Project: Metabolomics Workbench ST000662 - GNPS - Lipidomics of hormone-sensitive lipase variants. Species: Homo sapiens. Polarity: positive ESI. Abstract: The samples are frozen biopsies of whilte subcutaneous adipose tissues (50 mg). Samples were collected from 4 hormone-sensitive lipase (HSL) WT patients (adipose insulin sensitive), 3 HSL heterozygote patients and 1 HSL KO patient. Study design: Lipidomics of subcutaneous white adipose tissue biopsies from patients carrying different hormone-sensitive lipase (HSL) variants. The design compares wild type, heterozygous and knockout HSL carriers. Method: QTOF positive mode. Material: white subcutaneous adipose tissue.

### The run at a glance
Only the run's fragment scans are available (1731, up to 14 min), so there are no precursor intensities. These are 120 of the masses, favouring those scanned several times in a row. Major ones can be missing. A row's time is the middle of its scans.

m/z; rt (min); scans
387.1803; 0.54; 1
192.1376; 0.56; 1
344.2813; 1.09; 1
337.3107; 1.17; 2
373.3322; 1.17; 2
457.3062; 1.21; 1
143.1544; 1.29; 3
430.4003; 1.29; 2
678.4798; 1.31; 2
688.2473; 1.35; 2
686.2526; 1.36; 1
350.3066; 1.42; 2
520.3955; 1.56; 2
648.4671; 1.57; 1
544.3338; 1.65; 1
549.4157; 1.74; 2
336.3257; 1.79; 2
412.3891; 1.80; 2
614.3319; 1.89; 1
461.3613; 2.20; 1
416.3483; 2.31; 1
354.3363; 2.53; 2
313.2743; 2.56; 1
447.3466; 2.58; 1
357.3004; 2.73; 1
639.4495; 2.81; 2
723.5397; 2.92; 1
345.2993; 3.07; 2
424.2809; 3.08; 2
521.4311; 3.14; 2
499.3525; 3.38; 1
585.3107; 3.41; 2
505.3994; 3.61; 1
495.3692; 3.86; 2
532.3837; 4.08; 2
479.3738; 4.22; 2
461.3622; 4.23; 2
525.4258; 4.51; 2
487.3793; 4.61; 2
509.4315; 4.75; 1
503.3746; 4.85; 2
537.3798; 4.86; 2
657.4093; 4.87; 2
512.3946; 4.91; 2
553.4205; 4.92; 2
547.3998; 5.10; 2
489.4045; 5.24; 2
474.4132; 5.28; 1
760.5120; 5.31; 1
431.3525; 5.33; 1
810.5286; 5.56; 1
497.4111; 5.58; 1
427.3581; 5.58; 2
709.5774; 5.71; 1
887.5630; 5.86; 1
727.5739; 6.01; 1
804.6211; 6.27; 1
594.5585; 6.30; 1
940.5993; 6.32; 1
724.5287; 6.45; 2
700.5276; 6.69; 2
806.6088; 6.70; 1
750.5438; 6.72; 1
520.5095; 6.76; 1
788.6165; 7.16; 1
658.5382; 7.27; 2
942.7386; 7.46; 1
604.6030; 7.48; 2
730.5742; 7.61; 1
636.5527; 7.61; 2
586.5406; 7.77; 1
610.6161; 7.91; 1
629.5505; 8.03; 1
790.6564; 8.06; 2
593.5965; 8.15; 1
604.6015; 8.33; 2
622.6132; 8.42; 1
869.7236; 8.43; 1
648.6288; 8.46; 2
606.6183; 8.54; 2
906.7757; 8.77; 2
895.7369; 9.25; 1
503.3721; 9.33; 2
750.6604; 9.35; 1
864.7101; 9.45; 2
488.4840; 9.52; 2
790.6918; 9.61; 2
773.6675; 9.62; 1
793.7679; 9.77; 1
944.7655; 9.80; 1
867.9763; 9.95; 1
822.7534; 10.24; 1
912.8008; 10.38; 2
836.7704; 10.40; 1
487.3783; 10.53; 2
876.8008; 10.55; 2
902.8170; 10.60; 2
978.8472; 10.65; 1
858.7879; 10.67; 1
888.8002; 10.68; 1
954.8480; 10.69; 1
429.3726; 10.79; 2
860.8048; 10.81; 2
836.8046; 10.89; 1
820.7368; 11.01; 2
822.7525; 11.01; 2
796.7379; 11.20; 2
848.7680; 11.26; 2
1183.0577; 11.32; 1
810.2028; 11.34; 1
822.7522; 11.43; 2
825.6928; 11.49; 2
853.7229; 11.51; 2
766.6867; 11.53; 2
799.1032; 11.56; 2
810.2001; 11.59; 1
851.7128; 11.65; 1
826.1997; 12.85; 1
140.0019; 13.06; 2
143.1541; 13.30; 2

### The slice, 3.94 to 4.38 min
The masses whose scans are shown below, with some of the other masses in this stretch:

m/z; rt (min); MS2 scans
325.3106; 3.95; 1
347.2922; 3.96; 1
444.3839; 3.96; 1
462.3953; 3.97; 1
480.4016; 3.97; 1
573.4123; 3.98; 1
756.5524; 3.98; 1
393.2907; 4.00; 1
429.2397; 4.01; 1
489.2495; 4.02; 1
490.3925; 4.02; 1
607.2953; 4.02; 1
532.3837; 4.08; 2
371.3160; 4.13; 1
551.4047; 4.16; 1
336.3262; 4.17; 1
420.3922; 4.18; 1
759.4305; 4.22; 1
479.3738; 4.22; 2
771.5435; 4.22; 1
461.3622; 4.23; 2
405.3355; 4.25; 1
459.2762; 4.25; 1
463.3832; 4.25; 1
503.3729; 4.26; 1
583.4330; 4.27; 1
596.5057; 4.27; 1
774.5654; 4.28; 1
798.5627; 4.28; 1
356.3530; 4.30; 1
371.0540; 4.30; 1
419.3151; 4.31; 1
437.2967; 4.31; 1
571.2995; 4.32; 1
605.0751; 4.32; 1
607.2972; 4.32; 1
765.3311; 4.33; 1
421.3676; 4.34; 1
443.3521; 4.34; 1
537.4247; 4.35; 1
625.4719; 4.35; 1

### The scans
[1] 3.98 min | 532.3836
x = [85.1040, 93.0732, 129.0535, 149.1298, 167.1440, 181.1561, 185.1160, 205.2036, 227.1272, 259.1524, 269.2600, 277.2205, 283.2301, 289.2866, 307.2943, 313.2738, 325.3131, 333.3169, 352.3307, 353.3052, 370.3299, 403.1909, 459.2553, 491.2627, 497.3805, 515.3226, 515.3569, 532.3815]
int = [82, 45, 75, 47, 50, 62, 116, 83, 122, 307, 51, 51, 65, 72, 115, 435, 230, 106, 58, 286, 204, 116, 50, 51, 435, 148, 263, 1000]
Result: Losses from the precursor: NH3 to 515.3569, C6H10O5 to 370.3299. Low-mass fragments fit 167.1440 C11H19O+.

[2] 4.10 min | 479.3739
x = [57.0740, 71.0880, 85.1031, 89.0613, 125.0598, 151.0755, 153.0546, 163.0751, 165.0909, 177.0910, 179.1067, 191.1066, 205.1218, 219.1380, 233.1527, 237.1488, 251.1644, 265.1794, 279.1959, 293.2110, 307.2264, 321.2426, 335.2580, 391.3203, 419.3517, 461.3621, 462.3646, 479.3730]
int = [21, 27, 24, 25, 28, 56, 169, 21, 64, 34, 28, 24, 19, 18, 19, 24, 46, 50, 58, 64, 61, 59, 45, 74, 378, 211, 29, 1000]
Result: Likely formula C29H50O5 ([M+H]+, ion C29H51O5+).
Peak formulas, by exact mass:
125.0598 = C7H9O2+
151.0755 = C9H11O2+
153.0546 = C8H9O3+
163.0751 = C10H11O2+
165.0909 = C10H13O2+
177.0910 = C11H13O2+
179.1067 = C11H15O2+
191.1066 = C12H15O2+
205.1218 = C13H17O2+
219.1380 = C14H19O2+
233.1527 = C15H21O2+
237.1488 = C14H21O3+
251.1644 = C15H23O3+
265.1794 = C16H25O3+
279.1959 = C17H27O3+
293.2110 = C18H29O3+
307.2264 = C19H31O3+
321.2426 = C20H33O3+
335.2580 = C21H35O3+
391.3203 = C25H43O3+
419.3517 = C27H47O3+
461.3621 = C29H49O4+
479.3730 = C29H51O5+ (precursor)

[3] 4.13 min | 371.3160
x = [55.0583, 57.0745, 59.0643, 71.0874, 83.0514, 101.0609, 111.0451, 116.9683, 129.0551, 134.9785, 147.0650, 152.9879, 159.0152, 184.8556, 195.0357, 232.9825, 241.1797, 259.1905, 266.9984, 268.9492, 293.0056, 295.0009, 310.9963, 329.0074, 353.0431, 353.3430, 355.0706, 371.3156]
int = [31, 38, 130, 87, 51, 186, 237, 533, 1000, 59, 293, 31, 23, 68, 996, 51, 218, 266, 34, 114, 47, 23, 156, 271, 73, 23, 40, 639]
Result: Likely Di(2-ethylhexyl) adipate, CCCCC(CC)COC(=O)CCCCC(=O)OCC(CC)CCCC (C22H42O4, [M+H]+).

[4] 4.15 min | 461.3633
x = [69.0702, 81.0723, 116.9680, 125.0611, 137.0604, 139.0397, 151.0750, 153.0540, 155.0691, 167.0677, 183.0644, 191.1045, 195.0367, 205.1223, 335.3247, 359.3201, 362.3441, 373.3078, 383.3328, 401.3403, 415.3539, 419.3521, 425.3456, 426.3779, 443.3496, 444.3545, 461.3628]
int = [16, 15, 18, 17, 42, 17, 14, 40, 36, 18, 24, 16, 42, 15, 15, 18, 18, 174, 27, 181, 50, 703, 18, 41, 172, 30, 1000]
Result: Appears at about the same time as scan 2, and together they fit one molecule, C29H50O5, as [M+H]+ there and [M+H-H2O]+ here. The ion is then C29H49O4+.
Peak formulas, by exact mass:
137.0604 = C8H9O2+
153.0540 = C8H9O3+
401.3403 = C27H45O2+
419.3521 = C27H47O3+
461.3628 = C29H49O4+ (precursor)

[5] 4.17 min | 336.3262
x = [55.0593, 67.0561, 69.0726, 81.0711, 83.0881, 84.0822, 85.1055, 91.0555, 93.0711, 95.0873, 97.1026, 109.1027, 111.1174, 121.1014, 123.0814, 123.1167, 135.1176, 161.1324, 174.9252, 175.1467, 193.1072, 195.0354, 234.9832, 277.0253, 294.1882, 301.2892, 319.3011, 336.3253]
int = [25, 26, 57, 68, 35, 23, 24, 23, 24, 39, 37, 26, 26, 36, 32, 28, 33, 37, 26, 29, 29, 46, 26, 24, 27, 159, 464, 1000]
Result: Ion formula probably C22H42NO+.
Peak formulas, by exact mass:
111.1174 = C8H15+
121.1014 = C9H13+
123.0814 = C8H11O+
123.1167 = C9H15+
135.1176 = C10H15+
161.1324 = C12H17+
301.2892 = C22H37+
319.3011 = C22H39O+
336.3253 = C22H42NO+ (precursor)

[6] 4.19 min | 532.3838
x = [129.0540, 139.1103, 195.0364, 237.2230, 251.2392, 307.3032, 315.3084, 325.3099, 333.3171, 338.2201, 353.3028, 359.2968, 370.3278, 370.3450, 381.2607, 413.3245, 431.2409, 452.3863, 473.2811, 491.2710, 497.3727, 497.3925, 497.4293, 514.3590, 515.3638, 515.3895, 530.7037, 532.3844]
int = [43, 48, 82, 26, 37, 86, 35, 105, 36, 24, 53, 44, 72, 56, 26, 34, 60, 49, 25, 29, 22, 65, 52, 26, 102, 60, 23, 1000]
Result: Unknown.

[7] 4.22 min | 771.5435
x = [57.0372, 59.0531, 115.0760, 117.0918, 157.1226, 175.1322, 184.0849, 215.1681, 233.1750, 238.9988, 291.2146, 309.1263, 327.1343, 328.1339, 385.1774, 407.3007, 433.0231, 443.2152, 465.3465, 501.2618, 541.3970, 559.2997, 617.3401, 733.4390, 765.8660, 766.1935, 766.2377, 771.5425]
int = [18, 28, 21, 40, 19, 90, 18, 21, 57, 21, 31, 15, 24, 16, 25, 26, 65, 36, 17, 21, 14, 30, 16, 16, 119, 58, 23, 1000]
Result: Low-mass fragments fit 157.1226 C9H17O2+, 117.0918 C6H13O2+, 115.0760 C6H11O2+.

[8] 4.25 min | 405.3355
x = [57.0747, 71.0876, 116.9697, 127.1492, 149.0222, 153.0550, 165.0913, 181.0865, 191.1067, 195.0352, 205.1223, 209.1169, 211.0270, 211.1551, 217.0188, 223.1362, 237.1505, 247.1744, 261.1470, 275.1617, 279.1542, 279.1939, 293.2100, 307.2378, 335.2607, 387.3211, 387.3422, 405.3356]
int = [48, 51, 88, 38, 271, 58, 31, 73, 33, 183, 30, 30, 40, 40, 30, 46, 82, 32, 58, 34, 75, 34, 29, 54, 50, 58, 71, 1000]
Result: Low-mass fragments fit 153.0550 C8H9O3+, 127.1492 C9H19+.

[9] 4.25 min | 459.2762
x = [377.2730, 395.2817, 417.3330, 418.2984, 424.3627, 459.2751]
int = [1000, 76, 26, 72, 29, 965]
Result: Ranked ion formulas (unconfirmed): C28H35N4O2+ 0.10.

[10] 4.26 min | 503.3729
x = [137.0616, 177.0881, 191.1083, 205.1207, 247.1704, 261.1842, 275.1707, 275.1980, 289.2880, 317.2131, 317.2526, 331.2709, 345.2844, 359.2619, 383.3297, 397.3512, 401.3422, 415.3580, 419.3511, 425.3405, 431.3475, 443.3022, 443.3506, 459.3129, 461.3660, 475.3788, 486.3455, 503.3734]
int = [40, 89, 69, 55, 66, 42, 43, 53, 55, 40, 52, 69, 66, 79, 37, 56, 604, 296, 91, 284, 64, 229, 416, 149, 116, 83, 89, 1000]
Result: Losses from the precursor: NH3 to 486.3455, CO to 475.3788, C2H4O2 to 443.3506.

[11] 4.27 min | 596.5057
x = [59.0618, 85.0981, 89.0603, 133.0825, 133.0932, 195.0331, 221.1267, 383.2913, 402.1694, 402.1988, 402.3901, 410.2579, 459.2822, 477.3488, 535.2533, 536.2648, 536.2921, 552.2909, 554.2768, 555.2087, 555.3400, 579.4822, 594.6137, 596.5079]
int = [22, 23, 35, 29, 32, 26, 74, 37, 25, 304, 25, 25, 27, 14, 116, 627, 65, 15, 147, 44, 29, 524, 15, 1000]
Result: Losses from the precursor: NH3 to 579.4822. Low-mass fragments fit 89.0603 C4H9O2+.

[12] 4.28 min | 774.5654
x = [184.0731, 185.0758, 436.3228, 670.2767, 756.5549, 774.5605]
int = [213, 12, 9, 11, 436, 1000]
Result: Likely the lipid PC 34:2;O (C42H80NO9P, [M+H]+).
Peak formulas, by exact mass:
184.0731 = C5H15NO4P+
756.5549 = C42H79NO8P+
774.5605 = C42H81NO9P+ (precursor)

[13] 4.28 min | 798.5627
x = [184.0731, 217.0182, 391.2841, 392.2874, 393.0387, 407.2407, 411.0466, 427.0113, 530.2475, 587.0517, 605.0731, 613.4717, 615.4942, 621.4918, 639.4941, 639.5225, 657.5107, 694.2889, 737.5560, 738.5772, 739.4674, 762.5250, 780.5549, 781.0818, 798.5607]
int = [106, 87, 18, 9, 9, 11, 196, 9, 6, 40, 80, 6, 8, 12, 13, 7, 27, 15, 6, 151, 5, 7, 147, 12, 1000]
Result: Ion formula probably C44H81NO9P+.
Peak formulas, by exact mass:
184.0731 = C5H15NO4P+
391.2841 = C24H39O4+
780.5549 = C44H79NO8P+
798.5607 = C44H81NO9P+ (precursor)

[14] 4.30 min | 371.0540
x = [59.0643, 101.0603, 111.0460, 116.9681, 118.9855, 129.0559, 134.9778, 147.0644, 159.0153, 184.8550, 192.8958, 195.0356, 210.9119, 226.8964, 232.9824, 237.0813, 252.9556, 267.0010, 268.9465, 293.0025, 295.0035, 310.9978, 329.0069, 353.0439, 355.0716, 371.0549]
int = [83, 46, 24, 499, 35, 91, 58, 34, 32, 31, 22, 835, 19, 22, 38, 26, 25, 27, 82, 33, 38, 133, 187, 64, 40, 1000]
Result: Reads as metal adduct ion.

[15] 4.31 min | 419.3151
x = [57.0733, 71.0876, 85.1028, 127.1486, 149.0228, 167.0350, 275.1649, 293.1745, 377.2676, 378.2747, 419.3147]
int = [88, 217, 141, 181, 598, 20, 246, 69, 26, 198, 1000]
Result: Likely Diisononyl phthalate, CC(C)CCCCCCOC(=O)c1ccccc1C(=O)OCCCCCCC(C)C or a close isomer (C26H42O4, [M+H]+). Class: Benzene and substituted derivatives.
Ranked candidates for C26H42O4 [M+H]+:
Diisononyl phthalate, CC(C)CCCCCCOC(=O)c1ccccc1C(=O)OCCCCCCC(C)C 0.38
Bis(3,5,5-trimethylhexyl) phthalate, CC(CCOC(=O)c1ccccc1C(=O)OCCC(C)CC(C)(C)C)CC(C)(C)C 0.08
something else 0.54
Peak formulas, by exact mass:
127.1486 = C9H19+
149.0228 = C8H5O3+
275.1649 = C17H23O3+
293.1745 = C17H25O4+
377.2676 = C23H37O4+
378.2747 = C23H38O4+•
419.3147 = C26H43O4+ (precursor)

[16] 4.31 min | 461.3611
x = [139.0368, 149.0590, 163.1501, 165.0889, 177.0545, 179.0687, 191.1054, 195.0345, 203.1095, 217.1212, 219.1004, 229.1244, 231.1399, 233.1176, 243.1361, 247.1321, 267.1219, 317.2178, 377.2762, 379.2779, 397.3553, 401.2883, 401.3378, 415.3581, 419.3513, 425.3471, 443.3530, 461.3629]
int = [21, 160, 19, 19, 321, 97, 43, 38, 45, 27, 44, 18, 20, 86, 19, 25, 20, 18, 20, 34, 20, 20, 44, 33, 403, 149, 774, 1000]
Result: This mass peaks at the same time as that of scan 2, and the two masses fit one molecule, C29H50O5, as [M+H]+ there and [M+H-H2O]+ here. That would make the ion C29H49O4+.
Ranked candidates for C29H48O4 [M+H]+:
Cc1c(O)c(C)c(C(=O)O)c2c1CCC(C)(CCCC(C)CCCC(C)CCCC(C)C)O2 0.06
Cc1c(C)c2c(c(C(=O)O)c1O)CCC(C)(CCCC(C)CCCC(C)CCCC(C)C)O2 0.05
something else 0.89
Peak formulas, by exact mass:
149.0590 = C9H9O2+
177.0545 = C10H9O3+
233.1176 = C14H17O3+
415.3581 = C28H47O2+
419.3513 = C27H47O3+
443.3530 = C29H47O3+
461.3629 = C29H49O4+ (precursor)

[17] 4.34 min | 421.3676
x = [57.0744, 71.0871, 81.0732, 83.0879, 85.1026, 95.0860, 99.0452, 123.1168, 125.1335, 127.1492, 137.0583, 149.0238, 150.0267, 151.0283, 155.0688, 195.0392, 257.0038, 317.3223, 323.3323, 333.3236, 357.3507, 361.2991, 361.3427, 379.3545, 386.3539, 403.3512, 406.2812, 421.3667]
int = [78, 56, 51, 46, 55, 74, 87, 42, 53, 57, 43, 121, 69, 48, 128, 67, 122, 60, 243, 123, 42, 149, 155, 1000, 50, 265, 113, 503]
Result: Low-mass fragments fit 127.1492 C9H19+, 125.1335 C9H17+, 95.0860 C7H11+.

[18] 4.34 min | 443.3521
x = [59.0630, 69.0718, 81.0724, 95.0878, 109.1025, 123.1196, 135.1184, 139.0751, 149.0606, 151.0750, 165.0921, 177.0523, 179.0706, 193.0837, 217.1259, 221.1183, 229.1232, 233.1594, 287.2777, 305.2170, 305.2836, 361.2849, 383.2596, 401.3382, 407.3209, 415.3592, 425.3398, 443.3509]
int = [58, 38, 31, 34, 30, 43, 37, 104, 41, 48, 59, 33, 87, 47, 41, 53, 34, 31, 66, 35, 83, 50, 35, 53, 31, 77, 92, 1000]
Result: Composition C29H47O3+; not identified further. Another ion of the same compound would help confirm this.

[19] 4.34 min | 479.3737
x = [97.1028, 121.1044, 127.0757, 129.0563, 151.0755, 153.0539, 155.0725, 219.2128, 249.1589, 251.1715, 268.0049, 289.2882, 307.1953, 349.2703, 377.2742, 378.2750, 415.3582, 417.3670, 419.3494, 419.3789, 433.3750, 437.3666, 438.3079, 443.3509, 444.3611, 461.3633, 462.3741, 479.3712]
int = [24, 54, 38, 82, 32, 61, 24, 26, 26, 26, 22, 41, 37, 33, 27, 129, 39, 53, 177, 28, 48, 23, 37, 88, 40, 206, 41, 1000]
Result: Composition C29H51O5+; not identified further.

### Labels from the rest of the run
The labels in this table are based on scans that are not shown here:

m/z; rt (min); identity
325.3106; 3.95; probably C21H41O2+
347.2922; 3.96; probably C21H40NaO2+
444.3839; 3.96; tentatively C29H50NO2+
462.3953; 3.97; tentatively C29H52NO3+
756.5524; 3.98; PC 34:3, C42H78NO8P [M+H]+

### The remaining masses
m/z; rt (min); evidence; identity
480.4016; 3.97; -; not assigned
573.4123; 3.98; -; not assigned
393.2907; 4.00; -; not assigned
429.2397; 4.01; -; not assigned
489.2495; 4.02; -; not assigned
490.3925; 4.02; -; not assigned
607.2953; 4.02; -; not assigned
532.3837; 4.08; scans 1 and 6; not assigned
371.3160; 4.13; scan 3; likely Di(2-ethylhexyl) adipate, C22H42O4 [M+H]+, usually a lab contaminant
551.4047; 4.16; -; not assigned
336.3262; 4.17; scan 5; tentatively C22H42NO+
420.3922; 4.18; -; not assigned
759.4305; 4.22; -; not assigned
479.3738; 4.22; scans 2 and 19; probably C29H50O5 [M+H]+
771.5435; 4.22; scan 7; not assigned
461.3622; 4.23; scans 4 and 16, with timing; probably [M+H-H2O]+ of the molecule that gives 479.3738 (C29H50O5)
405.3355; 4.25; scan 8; not assigned
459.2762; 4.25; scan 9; not assigned
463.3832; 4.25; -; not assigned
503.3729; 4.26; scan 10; not assigned
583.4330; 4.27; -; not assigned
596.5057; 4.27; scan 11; not assigned
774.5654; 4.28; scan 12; likely PC 34:2;O, C42H80NO9P [M+H]+
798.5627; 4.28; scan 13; tentatively C44H81NO9P+
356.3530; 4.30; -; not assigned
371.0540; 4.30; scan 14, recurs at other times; probably a metal adduct ion (perhaps background, or a peak's tail)
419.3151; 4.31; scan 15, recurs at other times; likely Diisononyl phthalate or an isomer, C26H42O4 [M+H]+, usually a lab contaminant (perhaps background, or a peak's tail)
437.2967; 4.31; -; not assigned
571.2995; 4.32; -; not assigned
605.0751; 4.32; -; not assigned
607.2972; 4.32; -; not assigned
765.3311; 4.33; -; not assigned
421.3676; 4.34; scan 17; not assigned
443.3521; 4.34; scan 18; probably C29H47O3+
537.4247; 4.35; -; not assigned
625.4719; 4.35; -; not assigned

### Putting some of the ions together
- At 4.22 min, 2 masses probably come from one molecule, C29H50O5: 479.3738 [M+H]+ and 461.3622 [M+H-H2O]+.